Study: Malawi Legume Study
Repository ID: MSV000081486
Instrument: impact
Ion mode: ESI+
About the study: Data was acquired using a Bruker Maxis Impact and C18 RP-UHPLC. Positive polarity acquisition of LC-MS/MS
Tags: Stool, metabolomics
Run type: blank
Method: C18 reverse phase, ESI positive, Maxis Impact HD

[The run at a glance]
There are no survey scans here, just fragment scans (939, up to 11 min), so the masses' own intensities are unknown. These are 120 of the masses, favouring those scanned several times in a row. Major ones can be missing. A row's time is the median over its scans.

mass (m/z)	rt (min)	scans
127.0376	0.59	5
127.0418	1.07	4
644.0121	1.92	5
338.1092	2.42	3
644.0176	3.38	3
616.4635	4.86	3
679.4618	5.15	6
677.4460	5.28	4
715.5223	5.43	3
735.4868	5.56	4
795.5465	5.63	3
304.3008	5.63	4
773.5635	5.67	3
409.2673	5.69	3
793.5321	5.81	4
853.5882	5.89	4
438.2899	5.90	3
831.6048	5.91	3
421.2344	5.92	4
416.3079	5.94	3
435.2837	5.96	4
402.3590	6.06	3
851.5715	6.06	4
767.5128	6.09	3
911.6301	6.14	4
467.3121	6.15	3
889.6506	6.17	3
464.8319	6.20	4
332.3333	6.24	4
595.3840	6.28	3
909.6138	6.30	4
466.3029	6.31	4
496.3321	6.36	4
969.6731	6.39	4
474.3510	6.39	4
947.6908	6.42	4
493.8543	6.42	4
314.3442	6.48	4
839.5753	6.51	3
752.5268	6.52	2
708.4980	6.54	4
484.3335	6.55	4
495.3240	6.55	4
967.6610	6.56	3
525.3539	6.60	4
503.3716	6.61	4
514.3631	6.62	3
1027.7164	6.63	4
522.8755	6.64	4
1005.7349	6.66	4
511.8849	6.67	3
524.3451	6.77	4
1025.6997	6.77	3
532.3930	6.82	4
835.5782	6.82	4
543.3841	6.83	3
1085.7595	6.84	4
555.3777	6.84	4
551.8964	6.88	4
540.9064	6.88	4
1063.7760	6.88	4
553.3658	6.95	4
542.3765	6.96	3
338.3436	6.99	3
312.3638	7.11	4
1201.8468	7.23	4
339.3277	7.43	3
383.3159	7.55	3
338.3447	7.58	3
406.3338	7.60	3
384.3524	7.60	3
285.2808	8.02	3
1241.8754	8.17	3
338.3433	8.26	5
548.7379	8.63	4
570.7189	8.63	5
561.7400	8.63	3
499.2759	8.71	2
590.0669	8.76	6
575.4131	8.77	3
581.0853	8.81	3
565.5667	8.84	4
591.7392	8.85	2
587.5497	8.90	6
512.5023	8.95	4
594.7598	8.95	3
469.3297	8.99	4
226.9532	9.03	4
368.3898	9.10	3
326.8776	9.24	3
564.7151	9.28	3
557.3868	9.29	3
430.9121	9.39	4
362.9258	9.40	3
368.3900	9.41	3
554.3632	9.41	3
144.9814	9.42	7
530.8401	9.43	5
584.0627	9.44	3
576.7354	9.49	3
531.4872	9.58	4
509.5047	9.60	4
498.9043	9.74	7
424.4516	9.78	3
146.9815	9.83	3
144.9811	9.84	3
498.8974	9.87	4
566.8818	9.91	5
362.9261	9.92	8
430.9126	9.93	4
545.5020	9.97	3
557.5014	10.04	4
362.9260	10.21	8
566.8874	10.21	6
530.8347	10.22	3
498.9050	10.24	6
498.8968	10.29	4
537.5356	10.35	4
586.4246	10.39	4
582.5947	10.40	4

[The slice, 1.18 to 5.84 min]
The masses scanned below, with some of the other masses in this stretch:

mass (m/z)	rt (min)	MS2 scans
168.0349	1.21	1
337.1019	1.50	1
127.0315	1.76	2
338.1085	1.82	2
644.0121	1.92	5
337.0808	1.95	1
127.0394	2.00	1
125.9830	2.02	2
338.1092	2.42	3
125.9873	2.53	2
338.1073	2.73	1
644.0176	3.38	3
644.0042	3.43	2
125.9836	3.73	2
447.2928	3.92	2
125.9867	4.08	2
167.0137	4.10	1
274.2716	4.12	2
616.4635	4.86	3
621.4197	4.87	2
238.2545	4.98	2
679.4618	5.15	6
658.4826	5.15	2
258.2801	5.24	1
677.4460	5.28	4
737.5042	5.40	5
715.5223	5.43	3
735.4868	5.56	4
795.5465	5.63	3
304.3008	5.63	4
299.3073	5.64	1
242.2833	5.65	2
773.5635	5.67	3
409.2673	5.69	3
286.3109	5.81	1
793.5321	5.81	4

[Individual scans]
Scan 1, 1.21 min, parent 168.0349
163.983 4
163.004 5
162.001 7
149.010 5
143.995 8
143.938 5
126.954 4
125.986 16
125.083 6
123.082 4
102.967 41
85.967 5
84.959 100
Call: Likely inorganic or metal-containing ion. Estimated probability 0.80.

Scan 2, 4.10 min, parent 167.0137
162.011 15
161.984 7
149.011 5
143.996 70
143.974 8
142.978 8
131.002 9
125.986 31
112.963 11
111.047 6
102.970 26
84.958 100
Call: Likely inorganic or metal-containing ion. Estimated probability 0.80.

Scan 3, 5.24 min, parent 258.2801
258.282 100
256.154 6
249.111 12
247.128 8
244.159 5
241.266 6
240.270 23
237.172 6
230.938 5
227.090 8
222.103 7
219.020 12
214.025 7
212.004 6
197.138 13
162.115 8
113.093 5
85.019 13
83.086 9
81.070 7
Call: Losses from the precursor: H2O to 240.270.

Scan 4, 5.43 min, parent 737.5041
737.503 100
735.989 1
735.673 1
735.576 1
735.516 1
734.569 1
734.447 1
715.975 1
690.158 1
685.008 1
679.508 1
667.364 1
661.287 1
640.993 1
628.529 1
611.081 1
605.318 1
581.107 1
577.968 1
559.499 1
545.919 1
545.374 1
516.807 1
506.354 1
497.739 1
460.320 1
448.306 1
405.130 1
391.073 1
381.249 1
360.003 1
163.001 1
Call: Ion formula C36H74NaO13+; adduct and structure open. This ion alone may not settle the call.

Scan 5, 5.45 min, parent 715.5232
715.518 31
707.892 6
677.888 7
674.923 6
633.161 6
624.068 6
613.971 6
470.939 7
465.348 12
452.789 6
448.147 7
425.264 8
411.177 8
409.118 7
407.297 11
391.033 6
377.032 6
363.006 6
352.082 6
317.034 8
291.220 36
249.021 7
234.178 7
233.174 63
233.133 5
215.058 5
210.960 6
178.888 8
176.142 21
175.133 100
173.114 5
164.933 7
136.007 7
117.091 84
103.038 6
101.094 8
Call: Tentatively PPG (12), CC(O)COC(C)COC(C)COC(C)COC(C)COC(C)COC(C)COC(C)COC(C)COC(C)COC(C)COC(C)CO (C36H74O13, [M+H]+). Estimated probability 0.59. Class: Organooxygen compounds. A better scan would help confirm this.
Fragment ions: m/z 103.038 C4H7O3+; m/z 117.091 C6H13O2+; m/z 175.133 C9H19O3+; m/z 233.133 C18H17+; m/z 233.174 C12H25O4+; m/z 715.518 C36H75O13+ precursor
Chance of each structure for C36H74O13 [M+H]+: PPG (12), CC(O)COC(C)COC(C)COC(C)COC(C)COC(C)COC(C)COC(C)COC(C)COC(C)COC(C)COC(C)CO: 59%; something else: 41%

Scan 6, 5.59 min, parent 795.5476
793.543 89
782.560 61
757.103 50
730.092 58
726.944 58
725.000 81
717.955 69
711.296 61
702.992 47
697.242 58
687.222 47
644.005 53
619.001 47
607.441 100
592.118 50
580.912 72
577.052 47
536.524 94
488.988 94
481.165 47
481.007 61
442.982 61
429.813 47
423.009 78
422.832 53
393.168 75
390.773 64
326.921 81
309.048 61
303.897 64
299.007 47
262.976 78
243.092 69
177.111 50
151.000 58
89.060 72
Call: Best ion formula, uncertain: C39H80NaO14+. This ion alone may not settle the call.

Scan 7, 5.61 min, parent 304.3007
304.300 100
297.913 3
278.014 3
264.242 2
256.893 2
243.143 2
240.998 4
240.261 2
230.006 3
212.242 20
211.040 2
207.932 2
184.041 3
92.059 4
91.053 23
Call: Best ion formula, uncertain: C21H38N+. A better scan would help confirm this.

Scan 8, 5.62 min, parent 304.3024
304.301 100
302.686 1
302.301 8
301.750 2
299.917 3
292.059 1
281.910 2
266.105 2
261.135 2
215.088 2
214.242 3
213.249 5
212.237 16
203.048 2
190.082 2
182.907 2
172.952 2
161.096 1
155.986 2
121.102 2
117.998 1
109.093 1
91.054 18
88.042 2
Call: Likely Benzododecinium, CCCCCCCCCCCC[N+](C)(C)Cc1ccccc1 or a close isomer (C21H38N, [M]+). Estimated probability 0.81. Class: Benzene and substituted derivatives. A better scan would help confirm this.
Fragment ions: m/z 91.054 C7H7+; m/z 121.102 C9H13+; m/z 212.237 C14H30N+ (loss of C7H8); m/z 304.301 C21H38N+ precursor
Chance of each structure: Benzododecinium, CCCCCCCCCCCC[N+](C)(C)Cc1ccccc1 as [M]+: 44%; N-benzyltetradecan-1-amine, CCCCCCCCCCCCCCNCc1ccccc1 as [M+H]+: 3%; something else: 53%

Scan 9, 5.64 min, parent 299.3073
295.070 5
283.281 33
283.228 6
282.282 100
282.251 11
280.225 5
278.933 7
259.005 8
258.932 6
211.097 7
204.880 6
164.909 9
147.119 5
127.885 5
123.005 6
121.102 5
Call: Losses from the precursor: NH3 to 282.282.

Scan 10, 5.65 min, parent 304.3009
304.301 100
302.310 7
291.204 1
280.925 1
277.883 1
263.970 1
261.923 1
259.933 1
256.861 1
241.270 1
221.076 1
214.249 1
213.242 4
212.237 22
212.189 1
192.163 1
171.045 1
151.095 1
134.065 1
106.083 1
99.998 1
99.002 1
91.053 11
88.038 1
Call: Likely Benzododecinium, CCCCCCCCCCCC[N+](C)(C)Cc1ccccc1 or a close isomer (C21H38N, [M]+). Estimated probability 0.90. Class: Benzene and substituted derivatives.
Fragment ions: m/z 91.053 C7H7+; m/z 212.237 C14H30N+ (loss of C7H8); m/z 304.301 C21H38N+ precursor

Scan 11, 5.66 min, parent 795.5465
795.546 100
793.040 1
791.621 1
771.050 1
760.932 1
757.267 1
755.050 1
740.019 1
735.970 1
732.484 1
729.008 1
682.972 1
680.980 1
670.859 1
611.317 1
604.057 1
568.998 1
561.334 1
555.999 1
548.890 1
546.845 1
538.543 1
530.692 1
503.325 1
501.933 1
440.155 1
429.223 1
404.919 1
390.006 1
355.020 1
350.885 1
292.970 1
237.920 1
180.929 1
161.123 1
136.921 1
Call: Best ion formula, uncertain: C39H80NaO14+. This ion alone may not settle the call.

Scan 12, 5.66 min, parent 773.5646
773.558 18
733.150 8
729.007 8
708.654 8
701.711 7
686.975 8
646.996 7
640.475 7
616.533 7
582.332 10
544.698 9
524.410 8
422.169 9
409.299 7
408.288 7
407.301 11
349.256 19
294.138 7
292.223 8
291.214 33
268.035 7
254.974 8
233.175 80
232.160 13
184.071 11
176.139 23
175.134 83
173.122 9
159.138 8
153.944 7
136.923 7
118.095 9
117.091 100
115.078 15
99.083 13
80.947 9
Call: [M+H]+ of C39H80O14, probably CC(O)COC(C)COC(C)COC(C)COC(C)COC(C)COC(C)COC(C)COC(C)COC(C)COC(C)COC(C)COC(C)CO. Estimated probability 0.72. Class: Organooxygen compounds.
Fragment ions: m/z 117.091 C6H13O2+; m/z 159.138 C9H19O2+; m/z 175.134 C9H19O3+; m/z 233.175 C12H25O4+; m/z 407.301 C21H43O7+; m/z 773.558 C39H81O14+ precursor
Chance of each structure for C39H80O14 [M+H]+: CC(O)COC(C)COC(C)COC(C)COC(C)COC(C)COC(C)COC(C)COC(C)COC(C)COC(C)COC(C)COC(C)CO: 72%; something else: 28%

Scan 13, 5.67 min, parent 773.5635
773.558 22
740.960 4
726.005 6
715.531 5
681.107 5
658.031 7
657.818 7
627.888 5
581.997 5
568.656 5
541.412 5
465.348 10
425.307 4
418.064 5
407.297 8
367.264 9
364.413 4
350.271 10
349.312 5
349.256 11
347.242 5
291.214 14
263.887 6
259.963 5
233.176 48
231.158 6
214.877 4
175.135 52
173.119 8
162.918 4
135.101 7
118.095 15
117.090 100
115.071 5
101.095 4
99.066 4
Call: Ion C39H81O14+, likely [M+H]+ of C39H80O14; structure open. Estimated probability 0.74.
Fragment ions: m/z 101.095 C6H13O+; m/z 117.090 C6H13O2+; m/z 135.101 C6H15O3+; m/z 231.158 C12H23O4+; m/z 233.176 C12H25O4+; m/z 347.242 C18H35O6+; m/z 349.256 C25H33O+; m/z 349.312 C23H41O2+; m/z 367.264 C25H35O2+; m/z 407.297 C28H39O2+; m/z 425.307 C28H41O3+; m/z 773.558 C39H81O14+ precursor
Chance of each structure for C39H80O14 [M+H]+: CC(O)COC(C)COC(C)COC(C)COC(C)COC(C)COC(C)COC(C)COC(C)COC(C)COC(C)COC(C)COC(C)CO: 38%; something else: 62%

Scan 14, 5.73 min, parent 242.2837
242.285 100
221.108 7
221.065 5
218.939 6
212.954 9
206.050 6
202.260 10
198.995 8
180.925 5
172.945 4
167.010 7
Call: Best ion formula, uncertain: C16H36N+.

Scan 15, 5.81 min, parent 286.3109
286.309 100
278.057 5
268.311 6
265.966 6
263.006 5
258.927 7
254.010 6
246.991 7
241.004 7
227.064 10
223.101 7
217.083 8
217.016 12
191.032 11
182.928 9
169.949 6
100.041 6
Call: Best ion formula, uncertain: C18H40NO+. A better scan would help confirm this.

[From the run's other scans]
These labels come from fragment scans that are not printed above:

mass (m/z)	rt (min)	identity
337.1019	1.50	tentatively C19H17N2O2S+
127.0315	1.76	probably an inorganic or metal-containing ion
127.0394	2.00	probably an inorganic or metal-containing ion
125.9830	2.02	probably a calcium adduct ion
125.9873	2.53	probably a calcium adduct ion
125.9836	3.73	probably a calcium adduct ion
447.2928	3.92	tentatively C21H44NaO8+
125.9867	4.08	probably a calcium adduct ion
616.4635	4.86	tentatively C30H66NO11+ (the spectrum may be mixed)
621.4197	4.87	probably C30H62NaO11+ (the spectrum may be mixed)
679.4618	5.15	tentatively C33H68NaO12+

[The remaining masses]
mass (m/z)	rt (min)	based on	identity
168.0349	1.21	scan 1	probably an inorganic or metal-containing ion
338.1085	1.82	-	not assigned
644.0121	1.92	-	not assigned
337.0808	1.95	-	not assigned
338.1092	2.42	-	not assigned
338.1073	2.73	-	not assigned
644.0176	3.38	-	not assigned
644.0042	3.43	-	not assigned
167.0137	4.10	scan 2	probably an inorganic or metal-containing ion
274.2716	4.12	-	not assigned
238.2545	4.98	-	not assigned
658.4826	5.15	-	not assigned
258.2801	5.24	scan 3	not assigned
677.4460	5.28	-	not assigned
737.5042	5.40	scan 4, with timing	probably [M+Na]+ of the molecule that gives 715.5223 (tentatively PPG (12)), usually a lab contaminant
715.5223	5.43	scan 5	tentatively PPG (12), C36H74O13 [M+H]+, usually a lab contaminant
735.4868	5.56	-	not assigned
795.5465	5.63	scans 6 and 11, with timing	probably [M+Na]+ of the molecule that gives 773.5635 (C39H80O14), usually a lab contaminant
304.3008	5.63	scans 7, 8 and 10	likely Benzododecinium or an isomer, C21H38N [M]+, usually a lab contaminant
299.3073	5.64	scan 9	not assigned
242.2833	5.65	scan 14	tentatively C16H36N+
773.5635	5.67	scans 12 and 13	likely CC(O)COC(C)COC(C)COC(C)COC(C)COC(C)COC(C)COC(C)COC(C)COC(C)COC(C)COC(C)COC(C)CO, C39H80O14 [M+H]+, usually a lab contaminant
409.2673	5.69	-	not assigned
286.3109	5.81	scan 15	tentatively C18H40NO+
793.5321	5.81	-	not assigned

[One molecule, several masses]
- At 5.43 min, 2 masses probably come from one molecule, tentatively PPG (12) (C36H74O13), usually a lab contaminant: 715.5223 [M+H]+ and 737.5042 [M+Na]+.
- At 5.67 min, 2 masses probably come from one molecule, likely CC(O)COC(C)COC(C)COC(C)COC(C)COC(C)COC(C)COC(C)COC(C)COC(C)COC(C)COC(C)COC(C)CO (C39H80O14), usually a lab contaminant: 773.5635 [M+H]+ and 795.5465 [M+Na]+.